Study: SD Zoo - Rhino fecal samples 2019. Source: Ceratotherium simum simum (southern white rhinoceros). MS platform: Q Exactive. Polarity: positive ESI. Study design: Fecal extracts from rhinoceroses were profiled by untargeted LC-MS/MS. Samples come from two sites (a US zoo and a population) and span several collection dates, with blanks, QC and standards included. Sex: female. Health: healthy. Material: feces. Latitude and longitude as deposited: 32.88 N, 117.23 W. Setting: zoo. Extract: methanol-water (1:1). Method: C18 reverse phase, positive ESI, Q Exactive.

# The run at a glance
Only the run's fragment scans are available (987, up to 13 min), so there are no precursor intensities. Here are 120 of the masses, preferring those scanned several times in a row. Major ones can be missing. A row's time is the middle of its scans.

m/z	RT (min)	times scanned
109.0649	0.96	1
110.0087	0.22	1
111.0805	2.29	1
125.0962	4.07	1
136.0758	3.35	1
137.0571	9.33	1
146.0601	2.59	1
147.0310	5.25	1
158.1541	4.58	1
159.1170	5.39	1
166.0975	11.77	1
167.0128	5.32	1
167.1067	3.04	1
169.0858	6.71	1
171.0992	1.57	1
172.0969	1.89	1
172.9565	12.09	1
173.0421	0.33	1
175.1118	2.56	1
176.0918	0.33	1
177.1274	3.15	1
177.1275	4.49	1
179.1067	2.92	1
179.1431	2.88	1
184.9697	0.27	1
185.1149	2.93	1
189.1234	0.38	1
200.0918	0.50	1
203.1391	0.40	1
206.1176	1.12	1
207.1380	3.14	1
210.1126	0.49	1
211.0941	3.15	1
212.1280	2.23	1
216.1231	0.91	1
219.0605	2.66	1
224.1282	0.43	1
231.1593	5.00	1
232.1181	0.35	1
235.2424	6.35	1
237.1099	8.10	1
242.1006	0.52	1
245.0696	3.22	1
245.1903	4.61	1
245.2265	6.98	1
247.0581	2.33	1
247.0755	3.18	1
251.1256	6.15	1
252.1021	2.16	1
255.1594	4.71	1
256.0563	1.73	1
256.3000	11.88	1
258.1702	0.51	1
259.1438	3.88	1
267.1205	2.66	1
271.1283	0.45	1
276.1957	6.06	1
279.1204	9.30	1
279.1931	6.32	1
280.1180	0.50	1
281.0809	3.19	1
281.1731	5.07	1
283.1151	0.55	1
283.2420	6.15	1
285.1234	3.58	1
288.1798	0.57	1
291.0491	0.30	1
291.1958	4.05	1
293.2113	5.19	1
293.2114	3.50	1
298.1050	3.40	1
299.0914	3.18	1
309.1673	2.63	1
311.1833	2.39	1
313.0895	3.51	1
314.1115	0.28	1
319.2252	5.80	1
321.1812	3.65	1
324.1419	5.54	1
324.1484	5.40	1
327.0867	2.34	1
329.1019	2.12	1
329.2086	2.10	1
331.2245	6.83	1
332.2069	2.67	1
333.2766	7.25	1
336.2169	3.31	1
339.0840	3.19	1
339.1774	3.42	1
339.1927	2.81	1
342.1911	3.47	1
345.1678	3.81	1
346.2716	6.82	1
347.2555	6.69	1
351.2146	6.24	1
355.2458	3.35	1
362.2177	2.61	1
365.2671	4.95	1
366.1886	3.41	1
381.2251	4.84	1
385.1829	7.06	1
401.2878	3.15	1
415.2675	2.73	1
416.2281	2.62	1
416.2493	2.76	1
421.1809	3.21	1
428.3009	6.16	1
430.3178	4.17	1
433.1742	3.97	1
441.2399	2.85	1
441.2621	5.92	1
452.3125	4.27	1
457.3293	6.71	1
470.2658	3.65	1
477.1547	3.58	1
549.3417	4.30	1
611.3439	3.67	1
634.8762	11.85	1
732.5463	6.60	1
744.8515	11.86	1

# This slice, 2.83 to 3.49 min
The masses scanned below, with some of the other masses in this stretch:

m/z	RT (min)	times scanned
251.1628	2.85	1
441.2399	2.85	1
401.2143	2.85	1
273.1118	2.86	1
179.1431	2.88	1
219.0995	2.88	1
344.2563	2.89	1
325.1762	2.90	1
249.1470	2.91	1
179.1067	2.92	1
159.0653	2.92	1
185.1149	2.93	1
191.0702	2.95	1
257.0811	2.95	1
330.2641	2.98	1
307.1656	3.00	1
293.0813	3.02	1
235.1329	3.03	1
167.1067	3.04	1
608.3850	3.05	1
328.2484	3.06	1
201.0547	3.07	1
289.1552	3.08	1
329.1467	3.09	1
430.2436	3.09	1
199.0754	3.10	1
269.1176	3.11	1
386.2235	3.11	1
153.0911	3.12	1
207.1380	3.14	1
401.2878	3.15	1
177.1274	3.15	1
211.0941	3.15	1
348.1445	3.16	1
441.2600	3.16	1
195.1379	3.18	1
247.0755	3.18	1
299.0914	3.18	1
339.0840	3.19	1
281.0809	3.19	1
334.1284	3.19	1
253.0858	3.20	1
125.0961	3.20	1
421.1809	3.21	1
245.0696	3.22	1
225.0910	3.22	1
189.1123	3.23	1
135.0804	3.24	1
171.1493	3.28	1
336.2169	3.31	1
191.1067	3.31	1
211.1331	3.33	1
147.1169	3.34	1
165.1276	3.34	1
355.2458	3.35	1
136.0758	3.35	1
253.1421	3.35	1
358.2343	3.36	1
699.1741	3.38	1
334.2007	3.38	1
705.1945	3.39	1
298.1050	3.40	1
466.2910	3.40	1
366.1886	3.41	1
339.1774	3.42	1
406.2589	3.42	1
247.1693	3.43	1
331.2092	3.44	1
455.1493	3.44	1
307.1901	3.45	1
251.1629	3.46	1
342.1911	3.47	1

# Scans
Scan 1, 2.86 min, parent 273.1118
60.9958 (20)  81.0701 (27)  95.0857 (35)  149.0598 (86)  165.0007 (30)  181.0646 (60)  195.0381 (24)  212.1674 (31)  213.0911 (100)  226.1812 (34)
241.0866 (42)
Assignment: Precursor loses CH4O to 241.0866, C2H4O2 to 213.0911. Ion C16H17O4+, likely [M+H]+ of C16H16O4; structure open. A better scan would help confirm this.
Candidates for C16H16O4 [M+H]+, with the chance of each: 3,3'-dimethoxystilbene-4,4'-diol, COc1cc(C=Cc2ccc(O)c(OC)c2)ccc1O 0.07; COc1ccc(C=Cc2ccc(OC)c(O)c2)cc1O 0.06; other 0.87

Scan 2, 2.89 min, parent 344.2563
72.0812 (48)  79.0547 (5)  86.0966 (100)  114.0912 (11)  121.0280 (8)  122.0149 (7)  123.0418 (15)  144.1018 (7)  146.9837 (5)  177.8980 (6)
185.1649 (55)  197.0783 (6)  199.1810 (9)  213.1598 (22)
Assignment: Peaks explained: 185.1649 C10H21N2O+, 86.0966 C5H12N+, 72.0812 C4H10N+. Ion C17H34N3O4+, likely [M+H]+ of C17H33N3O4; structure open.
Candidates for C17H33N3O4 [M+H]+, with the chance of each: Val-Ile-Ile, CCC(C)C(NC(=O)C(NC(=O)C(N)C(C)C)C(C)CC)C(=O)O 0.06; Val-Ile-Leu, CCC(C)C(NC(=O)C(N)C(C)C)C(=O)NC(CC(C)C)C(=O)O 0.04; Val-Leu-Ile, CCC(C)C(NC(=O)C(CC(C)C)NC(=O)C(N)C(C)C)C(=O)O 0.03; other 0.87

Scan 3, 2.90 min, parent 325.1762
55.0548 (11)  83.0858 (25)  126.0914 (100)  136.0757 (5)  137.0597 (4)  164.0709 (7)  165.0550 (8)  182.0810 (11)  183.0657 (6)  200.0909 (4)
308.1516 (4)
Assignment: Fragment formulas: 126.0914 C7H12NO+, 83.0858 C6H11+. Best ion formula, uncertain: C16H25N2O5+.

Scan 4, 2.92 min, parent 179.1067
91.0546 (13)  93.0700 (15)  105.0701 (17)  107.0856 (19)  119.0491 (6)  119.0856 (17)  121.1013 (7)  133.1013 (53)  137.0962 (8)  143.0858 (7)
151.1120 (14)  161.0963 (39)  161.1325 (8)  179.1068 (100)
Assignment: Ion C11H15O2+, likely [M+H]+ of C11H14O2; structure open.
Candidates, with the chance of each: Loliolide, CC1(C)CC(O)CC2(C)OC(=O)C=C12 as [M+H-H2O]+ 0.19; 4a,7-dimethyl-6,8a-dihydro-5H-chromen-2-one, CC1=CC2OC(=O)C=CC2(C)CC1 as [M+H]+ 0.04; other 0.77

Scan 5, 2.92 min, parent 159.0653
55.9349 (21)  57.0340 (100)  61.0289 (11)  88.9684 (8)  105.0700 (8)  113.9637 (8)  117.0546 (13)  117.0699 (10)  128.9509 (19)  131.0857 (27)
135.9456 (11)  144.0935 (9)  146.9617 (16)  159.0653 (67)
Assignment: Assigned product ions: 117.0546 C5H9O3+, 61.0289 C2H5O2+, 57.0340 C3H5O+. Composition C7H11O4+; not identified further. Possibly formed in the source.

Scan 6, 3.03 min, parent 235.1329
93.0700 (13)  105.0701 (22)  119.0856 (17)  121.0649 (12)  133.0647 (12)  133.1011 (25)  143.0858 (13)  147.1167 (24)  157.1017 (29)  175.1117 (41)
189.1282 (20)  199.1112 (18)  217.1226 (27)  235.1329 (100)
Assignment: Peaks explained: 217.1226 C14H17O2+, 175.1117 C12H15O+, 157.1017 C12H13+, 147.1167 C11H15+, 133.1011 C10H13+, 105.0701 C8H9+. Composition C14H19O3+; not identified further.

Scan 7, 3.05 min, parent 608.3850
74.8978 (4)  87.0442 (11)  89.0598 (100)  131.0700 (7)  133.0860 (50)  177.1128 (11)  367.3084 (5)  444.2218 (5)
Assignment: Assigned ions: 177.1128 C8H17O4+, 133.0860 C6H13O3+, 89.0598 C4H9O2+. [M+NH4]+ of C26H54O14: HO-PEG13-OH, OCCOCCOCCOCCOCCOCCOCCOCCOCCOCCOCCOCCOCCO.
Candidates for C26H54O14 [M+NH4]+, with the chance of each: HO-PEG13-OH, OCCOCCOCCOCCOCCOCCOCCOCCOCCOCCOCCOCCOCCO 0.97; other 0.03

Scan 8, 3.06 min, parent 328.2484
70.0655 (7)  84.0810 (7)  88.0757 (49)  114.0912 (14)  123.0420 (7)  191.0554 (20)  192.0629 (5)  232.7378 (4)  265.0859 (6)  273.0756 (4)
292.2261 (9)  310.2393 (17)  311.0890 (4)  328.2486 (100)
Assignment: Fragment formulas: 114.0912 C6H12NO+, 88.0757 C4H10NO+, 84.0810 C5H10N+. Composition C18H34NO4+; not identified further.

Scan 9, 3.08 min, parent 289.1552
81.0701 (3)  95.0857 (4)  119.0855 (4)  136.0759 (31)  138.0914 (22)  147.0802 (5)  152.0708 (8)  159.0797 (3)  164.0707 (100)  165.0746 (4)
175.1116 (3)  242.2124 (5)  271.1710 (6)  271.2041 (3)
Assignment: Peaks explained: 164.0707 C9H10NO2+, 152.0708 C8H10NO2+, 147.0802 C10H11O+, 138.0914 C8H12NO+, 136.0759 C8H10NO+. Composition C16H21N2O3+; not identified further.

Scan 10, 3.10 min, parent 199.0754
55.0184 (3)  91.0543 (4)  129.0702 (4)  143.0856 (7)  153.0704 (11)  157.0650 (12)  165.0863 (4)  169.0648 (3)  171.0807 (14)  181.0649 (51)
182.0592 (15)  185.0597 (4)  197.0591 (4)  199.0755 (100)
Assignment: Fragment formulas: 181.0649 C13H9O+, 171.0807 C12H11O+. Composition C13H11O2+; not identified further.

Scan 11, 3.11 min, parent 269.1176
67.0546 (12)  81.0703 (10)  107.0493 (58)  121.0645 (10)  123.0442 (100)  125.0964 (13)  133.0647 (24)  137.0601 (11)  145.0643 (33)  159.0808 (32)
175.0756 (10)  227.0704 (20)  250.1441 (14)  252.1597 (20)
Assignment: Precursor loses C3H6 to 227.0704. Fragment formulas: 145.0643 C10H9O+, 123.0442 C7H7O2+, 107.0493 C7H7O+. Ion C17H17O3+, likely [M+H]+ of C17H16O3; structure open.

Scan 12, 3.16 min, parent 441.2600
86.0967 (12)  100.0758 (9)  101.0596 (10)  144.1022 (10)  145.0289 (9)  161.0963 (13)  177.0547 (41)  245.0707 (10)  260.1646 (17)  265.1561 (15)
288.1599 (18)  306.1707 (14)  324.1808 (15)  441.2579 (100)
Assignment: Low-mass fragments fit 144.1022 C7H14NO2+, 101.0596 C5H9O2+, 100.0758 C5H10NO+, 86.0967 C5H12N+. Often a marker: 86.0967 (leucine or isoleucine immonium); isomers are possible.

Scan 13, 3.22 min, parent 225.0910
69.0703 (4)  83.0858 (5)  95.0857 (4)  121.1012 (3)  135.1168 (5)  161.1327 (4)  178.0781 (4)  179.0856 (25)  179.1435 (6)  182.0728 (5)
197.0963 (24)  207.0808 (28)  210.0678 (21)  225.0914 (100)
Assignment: Peaks explained: 207.0808 C15H11O+, 197.0963 C14H13O+, 179.0856 C14H11+. Composition C15H13O2+; not identified further.

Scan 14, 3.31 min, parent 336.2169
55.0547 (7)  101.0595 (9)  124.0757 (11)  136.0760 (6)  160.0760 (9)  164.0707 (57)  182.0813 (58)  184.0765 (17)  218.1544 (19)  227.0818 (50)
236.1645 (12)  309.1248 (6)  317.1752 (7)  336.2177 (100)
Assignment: Fragments: 218.1544 C14H20NO+, 184.0765 C12H10NO+, 182.0813 C9H12NO3+, 164.0707 C9H10NO2+. Composition C19H30NO4+; not identified further.

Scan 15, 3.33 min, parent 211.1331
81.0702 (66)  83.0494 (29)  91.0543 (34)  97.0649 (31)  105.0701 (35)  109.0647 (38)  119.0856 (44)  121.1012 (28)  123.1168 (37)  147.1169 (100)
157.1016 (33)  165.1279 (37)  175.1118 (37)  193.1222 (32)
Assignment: Peaks explained: 147.1169 C11H15+, 81.0702 C6H9+. Composition C12H19O3+; not identified further.

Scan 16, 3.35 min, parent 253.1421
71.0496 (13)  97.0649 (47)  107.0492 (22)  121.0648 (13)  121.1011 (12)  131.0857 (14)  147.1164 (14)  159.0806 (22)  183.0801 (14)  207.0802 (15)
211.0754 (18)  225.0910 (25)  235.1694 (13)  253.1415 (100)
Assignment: Low-mass fragments fit 131.0857 C10H11+, 121.0648 C8H9O+, 107.0492 C7H7O+, 97.0649 C6H9O+, 71.0496 C4H7O+.

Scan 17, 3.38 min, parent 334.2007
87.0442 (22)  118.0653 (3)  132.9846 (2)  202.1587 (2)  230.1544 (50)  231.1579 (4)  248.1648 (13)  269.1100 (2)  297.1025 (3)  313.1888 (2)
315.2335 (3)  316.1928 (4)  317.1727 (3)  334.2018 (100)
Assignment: Composition C19H28NO4+; not identified further.

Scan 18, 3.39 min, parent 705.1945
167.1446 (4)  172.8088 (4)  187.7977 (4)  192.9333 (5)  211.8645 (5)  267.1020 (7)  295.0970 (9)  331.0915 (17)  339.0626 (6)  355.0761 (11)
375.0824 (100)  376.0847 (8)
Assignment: Unknown.

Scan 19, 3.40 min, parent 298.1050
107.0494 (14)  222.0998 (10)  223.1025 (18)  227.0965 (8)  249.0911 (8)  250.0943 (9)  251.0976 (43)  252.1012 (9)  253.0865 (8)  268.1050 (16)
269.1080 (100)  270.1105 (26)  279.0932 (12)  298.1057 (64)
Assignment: Low-mass fragments fit 107.0494 C7H7O+.

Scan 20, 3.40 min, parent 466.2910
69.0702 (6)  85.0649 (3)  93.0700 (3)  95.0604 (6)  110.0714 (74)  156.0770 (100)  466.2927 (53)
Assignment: Best ion formula, uncertain: C24H40N3O6+.

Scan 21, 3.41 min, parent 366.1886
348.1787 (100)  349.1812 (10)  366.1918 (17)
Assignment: Precursor loses H2O to 348.1787. Best ion formula, uncertain: C17H29NNaO6+.

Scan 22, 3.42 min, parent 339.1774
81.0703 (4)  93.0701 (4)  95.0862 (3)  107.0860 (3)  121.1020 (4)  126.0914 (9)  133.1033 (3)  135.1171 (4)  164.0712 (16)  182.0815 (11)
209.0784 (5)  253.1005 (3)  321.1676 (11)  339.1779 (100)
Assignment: Precursor loses H2O to 321.1676. Best ion formula, uncertain: C16H28NaO6+. A better scan would help confirm this.

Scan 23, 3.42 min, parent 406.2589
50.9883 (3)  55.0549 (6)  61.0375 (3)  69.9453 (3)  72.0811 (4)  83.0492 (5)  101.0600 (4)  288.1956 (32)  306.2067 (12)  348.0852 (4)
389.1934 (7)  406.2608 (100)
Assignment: Assigned ions: 306.2067 C18H28NO3+, 288.1956 C18H26NO2+, 55.0549 C4H7+. Ion C23H36NO5+, likely [M+H]+ of C23H35NO5; structure open.

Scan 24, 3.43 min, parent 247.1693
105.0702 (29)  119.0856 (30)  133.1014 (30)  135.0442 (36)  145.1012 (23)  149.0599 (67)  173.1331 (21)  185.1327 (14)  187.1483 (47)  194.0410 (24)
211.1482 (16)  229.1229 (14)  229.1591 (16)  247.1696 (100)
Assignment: Fragments: 187.1483 C14H19+, 149.0599 C9H9O2+, 135.0442 C8H7O2+. Composition C16H23O2+; not identified further.

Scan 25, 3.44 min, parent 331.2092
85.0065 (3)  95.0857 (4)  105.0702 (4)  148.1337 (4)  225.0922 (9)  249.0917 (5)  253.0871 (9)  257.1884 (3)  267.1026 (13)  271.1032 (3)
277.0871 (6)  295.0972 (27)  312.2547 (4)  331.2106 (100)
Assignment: Low-mass fragments fit 148.1337 C7H18NO2+, 105.0702 C8H9+, 95.0857 C7H11+.

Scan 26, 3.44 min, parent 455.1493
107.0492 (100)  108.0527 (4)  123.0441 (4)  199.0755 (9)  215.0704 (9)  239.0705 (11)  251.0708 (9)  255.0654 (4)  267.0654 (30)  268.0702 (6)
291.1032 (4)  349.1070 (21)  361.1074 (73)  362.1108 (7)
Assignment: Assigned product ions: 361.1074 C22H17O5+, 267.0654 C16H11O4+, 107.0492 C7H7O+. Ion C28H23O6+, likely [M+H]+ of C28H22O6; structure open.
Candidates for C28H22O6 [M+H]+, with the chance of each: Ampelopsin F, Oc1ccc(C2c3c(O)cc(O)cc3C3c4c(O)cc(O)cc4C2C3c2ccc(O)cc2)cc1 0.36; Oc1ccc(CC2=C(c3cc(O)cc(O)c3)C(c3ccc(O)cc3)c3c(O)cc(O)cc32)cc1 0.19; Pallidol, Oc1ccc(C2c3c(O)cc(O)cc3C3C(c4ccc(O)cc4)c4c(O)cc(O)cc4C23)cc1 0.17; Ampelopsin D, Oc1ccc(C=C2c3cc(O)cc(O)c3C(c3cc(O)cc(O)c3)C2c2ccc(O)cc2)cc1 0.05; Oc1ccc(C2c3cc(O)cc(O)c3C3C(c4ccc(O)cc4)c4cc(O)cc(O)c4C23)cc1 0.03; other 0.20

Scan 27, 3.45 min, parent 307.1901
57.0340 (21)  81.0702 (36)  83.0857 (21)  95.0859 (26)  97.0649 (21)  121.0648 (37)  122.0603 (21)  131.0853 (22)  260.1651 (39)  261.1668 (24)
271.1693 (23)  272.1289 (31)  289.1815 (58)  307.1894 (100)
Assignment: Precursor loses 2 H2O to 271.1693. Assigned ions: 271.1693 C18H23O2+, 121.0648 C8H9O+, 95.0859 C7H11+, 81.0702 C6H9+. Best ion formula, uncertain: C18H27O4+.

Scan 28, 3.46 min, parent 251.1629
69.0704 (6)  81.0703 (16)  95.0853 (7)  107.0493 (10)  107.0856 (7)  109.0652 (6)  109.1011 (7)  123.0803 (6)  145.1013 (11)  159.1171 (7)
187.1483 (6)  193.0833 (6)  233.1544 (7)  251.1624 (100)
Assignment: Best ion formula, uncertain: C13H24NaO3+. A better scan would help confirm this.
Candidates for C13H24O3 [M+Na]+, with the chance of each: menthyl lactate, CC1CCC(C(C)C)C(OC(=O)C(C)O)C1 0.23; CC1CCC(C(C)C)C2(C1)OCC(CO)O2 0.05; 3-[(2E)-3,7-dimethylocta-2,6-dienoxy]propane-1,2-diol, CC(C)=CCCC(C)=CCOCC(O)CO 0.03; other 0.69

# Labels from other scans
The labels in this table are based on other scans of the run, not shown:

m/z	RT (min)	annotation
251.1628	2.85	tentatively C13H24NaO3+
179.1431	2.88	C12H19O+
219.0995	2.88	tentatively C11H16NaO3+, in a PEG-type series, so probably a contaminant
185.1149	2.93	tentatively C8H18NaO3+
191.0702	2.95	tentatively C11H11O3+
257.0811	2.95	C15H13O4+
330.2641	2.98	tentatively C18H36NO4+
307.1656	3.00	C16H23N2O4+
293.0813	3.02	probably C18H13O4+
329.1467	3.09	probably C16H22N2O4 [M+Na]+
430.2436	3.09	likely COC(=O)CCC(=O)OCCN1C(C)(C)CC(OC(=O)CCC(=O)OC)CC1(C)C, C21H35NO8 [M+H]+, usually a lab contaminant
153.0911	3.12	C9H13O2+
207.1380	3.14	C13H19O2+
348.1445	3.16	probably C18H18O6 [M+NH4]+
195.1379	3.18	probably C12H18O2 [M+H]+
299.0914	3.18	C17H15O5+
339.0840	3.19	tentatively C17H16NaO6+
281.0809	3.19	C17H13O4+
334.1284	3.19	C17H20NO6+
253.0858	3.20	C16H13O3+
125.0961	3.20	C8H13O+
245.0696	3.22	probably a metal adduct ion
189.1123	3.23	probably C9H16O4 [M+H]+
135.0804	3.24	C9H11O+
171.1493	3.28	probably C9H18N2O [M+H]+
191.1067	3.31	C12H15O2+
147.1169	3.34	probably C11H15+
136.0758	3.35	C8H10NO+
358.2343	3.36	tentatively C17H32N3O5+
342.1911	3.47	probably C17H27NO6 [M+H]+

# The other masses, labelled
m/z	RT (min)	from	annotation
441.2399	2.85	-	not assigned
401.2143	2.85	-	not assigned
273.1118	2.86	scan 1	probably C16H16O4 [M+H]+
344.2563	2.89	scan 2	probably C17H33N3O4 [M+H]+
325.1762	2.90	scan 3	tentatively C16H25N2O5+
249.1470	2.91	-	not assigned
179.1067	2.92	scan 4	probably C11H14O2 [M+H]+
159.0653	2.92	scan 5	C7H11O4+
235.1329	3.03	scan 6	C14H19O3+
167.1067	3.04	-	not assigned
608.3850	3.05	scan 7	HO-PEG13-OH, C26H54O14 [M+NH4]+, usually a lab contaminant
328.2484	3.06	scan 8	C18H34NO4+
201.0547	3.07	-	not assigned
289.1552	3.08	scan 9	C16H21N2O3+
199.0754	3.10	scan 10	C13H11O2+
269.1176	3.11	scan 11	probably C17H16O3 [M+H]+
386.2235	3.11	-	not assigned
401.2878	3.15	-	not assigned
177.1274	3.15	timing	probably [M+H-H2O]+ of the molecule that gives 195.1379 (C12H18O2)
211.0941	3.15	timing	probably [M+Na]+ of the molecule that gives 189.1123 (C9H16O4)
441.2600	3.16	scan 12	not assigned
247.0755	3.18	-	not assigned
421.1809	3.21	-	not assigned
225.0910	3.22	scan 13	C15H13O2+
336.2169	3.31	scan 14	C19H30NO4+
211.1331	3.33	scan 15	C12H19O3+
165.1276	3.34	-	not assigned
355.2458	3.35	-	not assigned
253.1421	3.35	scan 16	not assigned
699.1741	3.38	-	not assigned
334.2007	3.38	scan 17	C19H28NO4+
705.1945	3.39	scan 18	not assigned
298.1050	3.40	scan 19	not assigned
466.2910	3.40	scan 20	tentatively C24H40N3O6+
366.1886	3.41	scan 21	tentatively C17H29NNaO6+
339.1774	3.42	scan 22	tentatively C16H28NaO6+
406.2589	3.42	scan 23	probably C23H35NO5 [M+H]+
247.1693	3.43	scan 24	C16H23O2+
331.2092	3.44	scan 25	not assigned
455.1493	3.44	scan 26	probably C28H22O6 [M+H]+
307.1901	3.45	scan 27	tentatively C18H27O4+
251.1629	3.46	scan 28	tentatively C13H24NaO3+

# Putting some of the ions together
- At 3.18 min, 2 masses probably come from one molecule, C12H18O2: 195.1379 [M+H]+ and 177.1274 [M+H-H2O]+.
- At 3.23 min, 2 masses probably come from one molecule, C9H16O4: 189.1123 [M+H]+ and 211.0941 [M+Na]+.